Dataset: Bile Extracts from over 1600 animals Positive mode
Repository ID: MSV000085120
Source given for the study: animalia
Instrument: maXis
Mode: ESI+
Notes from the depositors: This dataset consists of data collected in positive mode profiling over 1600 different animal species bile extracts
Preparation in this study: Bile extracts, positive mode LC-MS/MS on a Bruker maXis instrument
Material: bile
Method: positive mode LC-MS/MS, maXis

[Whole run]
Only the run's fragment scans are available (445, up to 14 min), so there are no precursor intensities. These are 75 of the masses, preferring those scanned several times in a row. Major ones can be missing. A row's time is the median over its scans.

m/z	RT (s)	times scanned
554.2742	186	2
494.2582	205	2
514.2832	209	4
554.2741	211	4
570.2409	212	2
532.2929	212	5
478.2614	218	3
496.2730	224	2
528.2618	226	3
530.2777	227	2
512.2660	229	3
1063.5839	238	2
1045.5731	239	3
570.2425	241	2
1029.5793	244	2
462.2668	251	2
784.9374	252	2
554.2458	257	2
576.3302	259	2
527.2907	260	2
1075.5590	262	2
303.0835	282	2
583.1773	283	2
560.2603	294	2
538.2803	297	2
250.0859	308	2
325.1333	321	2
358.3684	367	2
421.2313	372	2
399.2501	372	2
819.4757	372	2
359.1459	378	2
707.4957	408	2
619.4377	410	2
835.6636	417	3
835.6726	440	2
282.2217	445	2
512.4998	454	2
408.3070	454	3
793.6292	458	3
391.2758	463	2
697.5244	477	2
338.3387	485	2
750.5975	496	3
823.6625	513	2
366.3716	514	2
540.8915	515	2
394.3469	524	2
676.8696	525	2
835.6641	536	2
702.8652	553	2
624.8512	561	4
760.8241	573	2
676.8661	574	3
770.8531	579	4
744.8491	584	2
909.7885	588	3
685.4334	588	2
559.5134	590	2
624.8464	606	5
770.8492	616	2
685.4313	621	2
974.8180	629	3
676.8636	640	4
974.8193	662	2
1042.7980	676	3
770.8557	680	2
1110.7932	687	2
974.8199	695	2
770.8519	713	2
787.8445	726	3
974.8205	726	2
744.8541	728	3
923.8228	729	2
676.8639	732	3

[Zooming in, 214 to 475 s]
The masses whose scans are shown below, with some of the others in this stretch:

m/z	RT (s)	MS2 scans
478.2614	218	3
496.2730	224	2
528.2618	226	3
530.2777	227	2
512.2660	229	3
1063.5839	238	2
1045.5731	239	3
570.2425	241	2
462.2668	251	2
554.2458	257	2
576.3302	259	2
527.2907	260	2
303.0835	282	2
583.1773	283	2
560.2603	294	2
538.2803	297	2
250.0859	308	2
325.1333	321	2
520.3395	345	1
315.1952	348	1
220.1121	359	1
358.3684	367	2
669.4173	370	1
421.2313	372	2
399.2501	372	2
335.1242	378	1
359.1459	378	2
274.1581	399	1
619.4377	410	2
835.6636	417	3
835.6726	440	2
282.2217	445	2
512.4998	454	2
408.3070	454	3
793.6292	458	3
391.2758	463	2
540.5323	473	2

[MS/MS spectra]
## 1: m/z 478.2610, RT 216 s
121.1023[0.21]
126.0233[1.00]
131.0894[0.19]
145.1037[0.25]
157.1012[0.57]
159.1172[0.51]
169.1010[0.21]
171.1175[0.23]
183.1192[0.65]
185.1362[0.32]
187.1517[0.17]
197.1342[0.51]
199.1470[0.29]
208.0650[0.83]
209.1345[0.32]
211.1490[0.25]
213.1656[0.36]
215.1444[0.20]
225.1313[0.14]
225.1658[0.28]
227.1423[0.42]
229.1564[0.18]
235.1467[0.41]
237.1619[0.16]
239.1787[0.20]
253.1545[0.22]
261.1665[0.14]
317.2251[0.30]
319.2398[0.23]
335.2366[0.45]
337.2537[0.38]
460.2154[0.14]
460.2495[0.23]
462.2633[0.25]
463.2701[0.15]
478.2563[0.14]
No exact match. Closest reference: (((3a,7a,14a)-3,7,14-trihydroxy-24-oxocholan-24-yl)amino)ethanesulfonic acid, CC(CCC(=O)NCCS(=O)(=O)O)C1CCC2(O)C3C(O)CC4CC(O)CCC4(C)C3CCC12C ([M+H-2H2O]+ 480.2778), shifted by -2.0157 (-H2). That gives C26H40NO5S+. Treat the relationship as a lead only.
Peaks:
- 460.2495 C26H38NO4S+ (loss of H2O)
- 335.2366 C24H31O+
- 319.2398 C24H31+
- 317.2251 C24H29+
- 239.1787 C18H23+
- 237.1619 C18H21+
- 235.1467 C18H19+
- 227.1423 C16H19O+
- 225.1313 C13H21OS+
- 211.1490 C16H19+
- 208.0650 C7H14NO4S+
- 199.1470 C15H19+
- 187.1517 C11H23S+
- 185.1362 C11H21S+
- 171.1175 C13H15+
- 169.1010 C13H13+
- 159.1172 C12H15+
- 157.1012 C12H13+
- 145.1037 C8H17S+
- 131.0894 C7H15S+
- 126.0233 C2H8NO3S+
- 121.1023 C9H13+

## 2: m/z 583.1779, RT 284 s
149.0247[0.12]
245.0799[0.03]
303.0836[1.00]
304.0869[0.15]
The ion is C28H32NaO12+. Confidence 0.93.
Peaks:
- 149.0247 C8H5O3+

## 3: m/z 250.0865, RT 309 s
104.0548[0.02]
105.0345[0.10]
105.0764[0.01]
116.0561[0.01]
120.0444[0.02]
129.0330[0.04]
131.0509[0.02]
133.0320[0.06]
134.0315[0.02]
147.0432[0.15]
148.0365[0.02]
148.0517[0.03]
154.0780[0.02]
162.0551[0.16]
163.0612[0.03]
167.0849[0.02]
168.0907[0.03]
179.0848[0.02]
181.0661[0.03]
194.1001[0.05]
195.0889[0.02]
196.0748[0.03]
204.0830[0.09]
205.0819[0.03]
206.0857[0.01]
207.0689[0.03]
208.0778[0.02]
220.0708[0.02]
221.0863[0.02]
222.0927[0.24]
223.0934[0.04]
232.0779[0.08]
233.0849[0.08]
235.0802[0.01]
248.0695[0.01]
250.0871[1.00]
Ion C16H12NO2+, likely [M+H]+ of C16H11NO2; structure open. Confidence 0.92.
Structure candidates for C16H11NO2 [M+H]+, most likely first:
- 2-Anilino-1,4-naphthoquinone, O=C1C=C(Nc2ccccc2)C(=O)c2ccccc21, p=0.26
- not listed, p=0.74
Peaks:
- 250.0871 C16H12NO2+ (precursor)
- 232.0779 C16H10NO+ (loss of H2O)
- 222.0927 C15H12NO+ (loss of CO)
- 208.0778 C14H10NO+ (loss of C2H2O)
- 204.0830 C15H10N+ (loss of CH2O2)
- 196.0748 C13H10NO+ (loss of C3H2O)
- 181.0661 C13H9O+ (loss of C3H3NO)
- 179.0848 C14H11+ (loss of C2HNO2)
- 167.0849 C13H11+ (loss of C3HNO2)
- 162.0551 C9H8NO2+ (loss of C7H4)
- 147.0432 C9H7O2+
- 131.0509 C9H7O+
- 129.0330 C9H5O+
- 120.0444 C7H6NO+
- 105.0345 C7H5O+

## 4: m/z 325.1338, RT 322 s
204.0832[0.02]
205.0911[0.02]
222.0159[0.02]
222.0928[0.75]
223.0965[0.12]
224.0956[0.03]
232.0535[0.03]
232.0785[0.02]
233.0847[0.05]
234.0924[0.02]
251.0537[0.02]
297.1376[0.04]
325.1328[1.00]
Ion C22H17N2O+, likely [M+H]+ of C22H16N2O; structure open. Confidence 0.85.
Structure candidates for C22H16N2O [M+H]+, most likely first:
- O=C1C(=Nc2ccccc2)C=C(Nc2ccccc2)c2ccccc21, p=0.15
- not listed, p=0.85
Peaks:
- 325.1328 C22H17N2O+ (precursor)
- 297.1376 C21H17N2+ (loss of CO)
- 222.0928 C15H12NO+

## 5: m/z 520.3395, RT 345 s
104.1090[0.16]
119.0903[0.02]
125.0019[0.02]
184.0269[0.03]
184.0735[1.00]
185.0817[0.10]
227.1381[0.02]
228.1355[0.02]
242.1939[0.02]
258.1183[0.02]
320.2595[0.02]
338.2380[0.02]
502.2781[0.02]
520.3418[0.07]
Ion C26H51NO7P+, likely [M+H]+ of C26H50NO7P; structure open. Confidence 0.95. Likely class: Glycerophospholipids.
Peaks:
- 520.3418 C26H51NO7P+ (precursor)
- 185.0817 C9H13O4+
- 184.0735 C5H15NO4P+
- 104.1090 C5H14NO+

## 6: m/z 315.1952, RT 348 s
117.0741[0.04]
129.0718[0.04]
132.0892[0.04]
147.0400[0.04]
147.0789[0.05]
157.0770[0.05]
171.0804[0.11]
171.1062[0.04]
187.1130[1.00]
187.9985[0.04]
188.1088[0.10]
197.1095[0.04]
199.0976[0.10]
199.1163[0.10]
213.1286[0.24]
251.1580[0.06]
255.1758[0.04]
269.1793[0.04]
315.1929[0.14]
The ion is C18H28NaO3+. This ion alone may not settle the call. Confidence 0.94.
Peaks:
- 315.1929 C18H28NaO3+ (precursor)
- 255.1758 C18H23O+
- 213.1286 C15H17O+
- 187.1130 C13H15O+
- 147.0789 C8H12NaO+

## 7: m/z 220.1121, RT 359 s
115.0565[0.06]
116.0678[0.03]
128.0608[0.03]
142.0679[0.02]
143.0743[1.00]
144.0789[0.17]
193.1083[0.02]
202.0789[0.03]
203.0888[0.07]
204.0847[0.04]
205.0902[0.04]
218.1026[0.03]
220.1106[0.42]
Tentative composition C16H14N+. This ion alone may not settle the call. Confidence 0.68.

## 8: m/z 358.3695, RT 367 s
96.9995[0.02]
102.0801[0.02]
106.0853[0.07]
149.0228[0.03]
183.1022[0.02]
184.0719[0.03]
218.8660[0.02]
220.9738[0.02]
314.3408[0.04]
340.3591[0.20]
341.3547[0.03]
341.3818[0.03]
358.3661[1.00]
Tentative composition C22H48NO2+. Confidence 0.56.
Peaks:
- 358.3661 C22H48NO2+ (precursor)
- 340.3591 C22H46NO+ (loss of H2O)
- 314.3408 C20H44NO+ (loss of C2H4O)
- 106.0853 C4H12NO2+

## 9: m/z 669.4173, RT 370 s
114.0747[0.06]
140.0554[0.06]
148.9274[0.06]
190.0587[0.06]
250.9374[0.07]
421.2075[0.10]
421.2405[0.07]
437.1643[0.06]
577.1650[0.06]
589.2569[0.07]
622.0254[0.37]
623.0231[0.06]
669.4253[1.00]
The ion is C34H62NaO11+. This ion alone may not settle the call.

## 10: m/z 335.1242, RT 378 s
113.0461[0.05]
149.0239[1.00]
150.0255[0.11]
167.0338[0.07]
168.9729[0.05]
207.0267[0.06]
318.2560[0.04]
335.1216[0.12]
Ion C19H20NaO4+, likely [M+Na]+ of C19H20O4; structure open. This ion alone may not settle the call. Confidence 0.85.
Peaks:
- 149.0239 C8H5O3+

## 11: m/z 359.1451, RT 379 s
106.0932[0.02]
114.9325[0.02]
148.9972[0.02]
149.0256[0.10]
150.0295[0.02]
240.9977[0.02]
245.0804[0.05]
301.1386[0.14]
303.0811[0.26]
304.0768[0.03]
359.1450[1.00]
Mass differences fit C4H8 to 303.0811. Formula candidates: C15H23N2O8+ 0.17. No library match.

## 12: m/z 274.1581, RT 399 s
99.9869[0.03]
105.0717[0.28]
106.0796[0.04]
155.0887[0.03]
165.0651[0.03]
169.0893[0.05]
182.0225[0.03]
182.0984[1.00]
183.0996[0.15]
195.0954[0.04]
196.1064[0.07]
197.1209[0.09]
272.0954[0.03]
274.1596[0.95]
Ion C20H20N+, likely [M+H]+ of C20H19N; structure open. Confidence 0.97. Likely class: Benzene and substituted derivatives.
Peaks:
- 274.1596 C20H20N+ (precursor)
- 182.0984 C13H12N+ (loss of C7H8)
- 105.0717 C8H9+

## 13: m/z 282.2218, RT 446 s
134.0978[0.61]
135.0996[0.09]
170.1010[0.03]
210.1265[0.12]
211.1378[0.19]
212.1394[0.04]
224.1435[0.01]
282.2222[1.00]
Ion C20H28N+, likely [M+H]+ of C20H27N; structure open. This scan alone may not settle the call. Confidence 0.89.
Structure candidates for C20H27N [M+H]+, most likely first:
- N-phenyl-4-(2,4,4-trimethylpentan-2-yl)aniline, CC(C)(C)CC(C)(C)c1ccc(Nc2ccccc2)cc1, p=0.26
- DBDPA, CC(C)(C)c1ccc(Nc2ccc(C(C)(C)C)cc2)cc1, p=0.03
- not listed, p=0.71
Peaks:
- 282.2222 C20H28N+ (precursor)
- 210.1265 C15H16N+ (loss of C5H12)
- 134.0978 C9H12N+

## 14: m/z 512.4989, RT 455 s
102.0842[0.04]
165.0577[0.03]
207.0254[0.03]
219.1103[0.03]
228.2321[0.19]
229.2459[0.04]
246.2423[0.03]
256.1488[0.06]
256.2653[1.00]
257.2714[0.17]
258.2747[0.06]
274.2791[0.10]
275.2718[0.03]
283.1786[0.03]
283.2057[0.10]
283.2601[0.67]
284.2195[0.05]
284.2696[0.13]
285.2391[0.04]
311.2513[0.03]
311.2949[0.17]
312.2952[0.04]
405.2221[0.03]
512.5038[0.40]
The ion is C32H66NO3+. This scan alone may not settle the call. Confidence 0.95.
Peaks:
- 512.5038 C32H66NO3+ (precursor)
- 311.2949 C20H39O2+
- 256.2653 C16H34NO+
- 228.2321 C14H30NO+

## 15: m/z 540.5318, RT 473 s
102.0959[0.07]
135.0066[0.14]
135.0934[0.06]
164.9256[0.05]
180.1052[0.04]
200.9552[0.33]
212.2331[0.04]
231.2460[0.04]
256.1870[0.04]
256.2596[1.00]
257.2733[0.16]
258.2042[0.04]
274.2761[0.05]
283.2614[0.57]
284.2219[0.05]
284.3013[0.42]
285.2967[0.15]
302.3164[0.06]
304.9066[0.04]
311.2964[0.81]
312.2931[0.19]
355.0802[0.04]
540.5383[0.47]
Tentative composition C34H70NO3+. This scan alone may not settle the call.

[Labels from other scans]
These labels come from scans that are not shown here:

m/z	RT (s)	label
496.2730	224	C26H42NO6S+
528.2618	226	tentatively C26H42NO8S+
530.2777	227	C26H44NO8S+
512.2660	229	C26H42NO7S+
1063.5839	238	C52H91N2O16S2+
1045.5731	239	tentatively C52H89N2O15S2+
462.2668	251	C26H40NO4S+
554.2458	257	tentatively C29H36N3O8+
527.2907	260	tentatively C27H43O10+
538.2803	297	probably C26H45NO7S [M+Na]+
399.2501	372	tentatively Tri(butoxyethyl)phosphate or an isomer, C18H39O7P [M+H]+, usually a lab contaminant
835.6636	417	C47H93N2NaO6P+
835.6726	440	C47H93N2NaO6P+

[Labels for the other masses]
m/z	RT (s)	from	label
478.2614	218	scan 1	C26H40NO5S+
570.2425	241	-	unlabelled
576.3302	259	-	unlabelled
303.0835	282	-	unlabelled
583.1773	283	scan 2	C28H32NaO12+
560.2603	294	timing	probably [M+2Na-H]+ of the molecule that gives 538.2803 (C26H45NO7S)
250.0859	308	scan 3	probably C16H11NO2 [M+H]+
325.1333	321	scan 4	probably C22H16N2O [M+H]+
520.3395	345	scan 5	probably C26H50NO7P [M+H]+
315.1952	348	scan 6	probably C18H28NaO3+
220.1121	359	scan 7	tentatively C16H14N+
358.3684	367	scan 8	tentatively C22H48NO2+
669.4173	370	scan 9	probably C34H62NaO11+
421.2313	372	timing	probably [M+Na]+ of the molecule that gives 399.2501 (tentatively Tri(butoxyethyl)phosphate or an isomer), usually a lab contaminant
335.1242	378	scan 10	probably C19H20O4 [M+Na]+
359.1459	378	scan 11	unlabelled
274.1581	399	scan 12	probably C20H19N [M+H]+
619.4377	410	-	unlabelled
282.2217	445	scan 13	probably C20H27N [M+H]+
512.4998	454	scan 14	probably C32H66NO3+
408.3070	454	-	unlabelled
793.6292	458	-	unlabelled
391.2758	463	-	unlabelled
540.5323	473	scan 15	tentatively C34H70NO3+

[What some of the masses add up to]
- At 297 s, 2 masses probably come from one molecule, C26H45NO7S: 538.2803 [M+Na]+ and 560.2603 [M+2Na-H]+.
- At 372 s, 2 masses probably come from one molecule, tentatively Tri(butoxyethyl)phosphate or an isomer (C18H39O7P), usually a lab contaminant: 399.2501 [M+H]+ and 421.2313 [M+Na]+.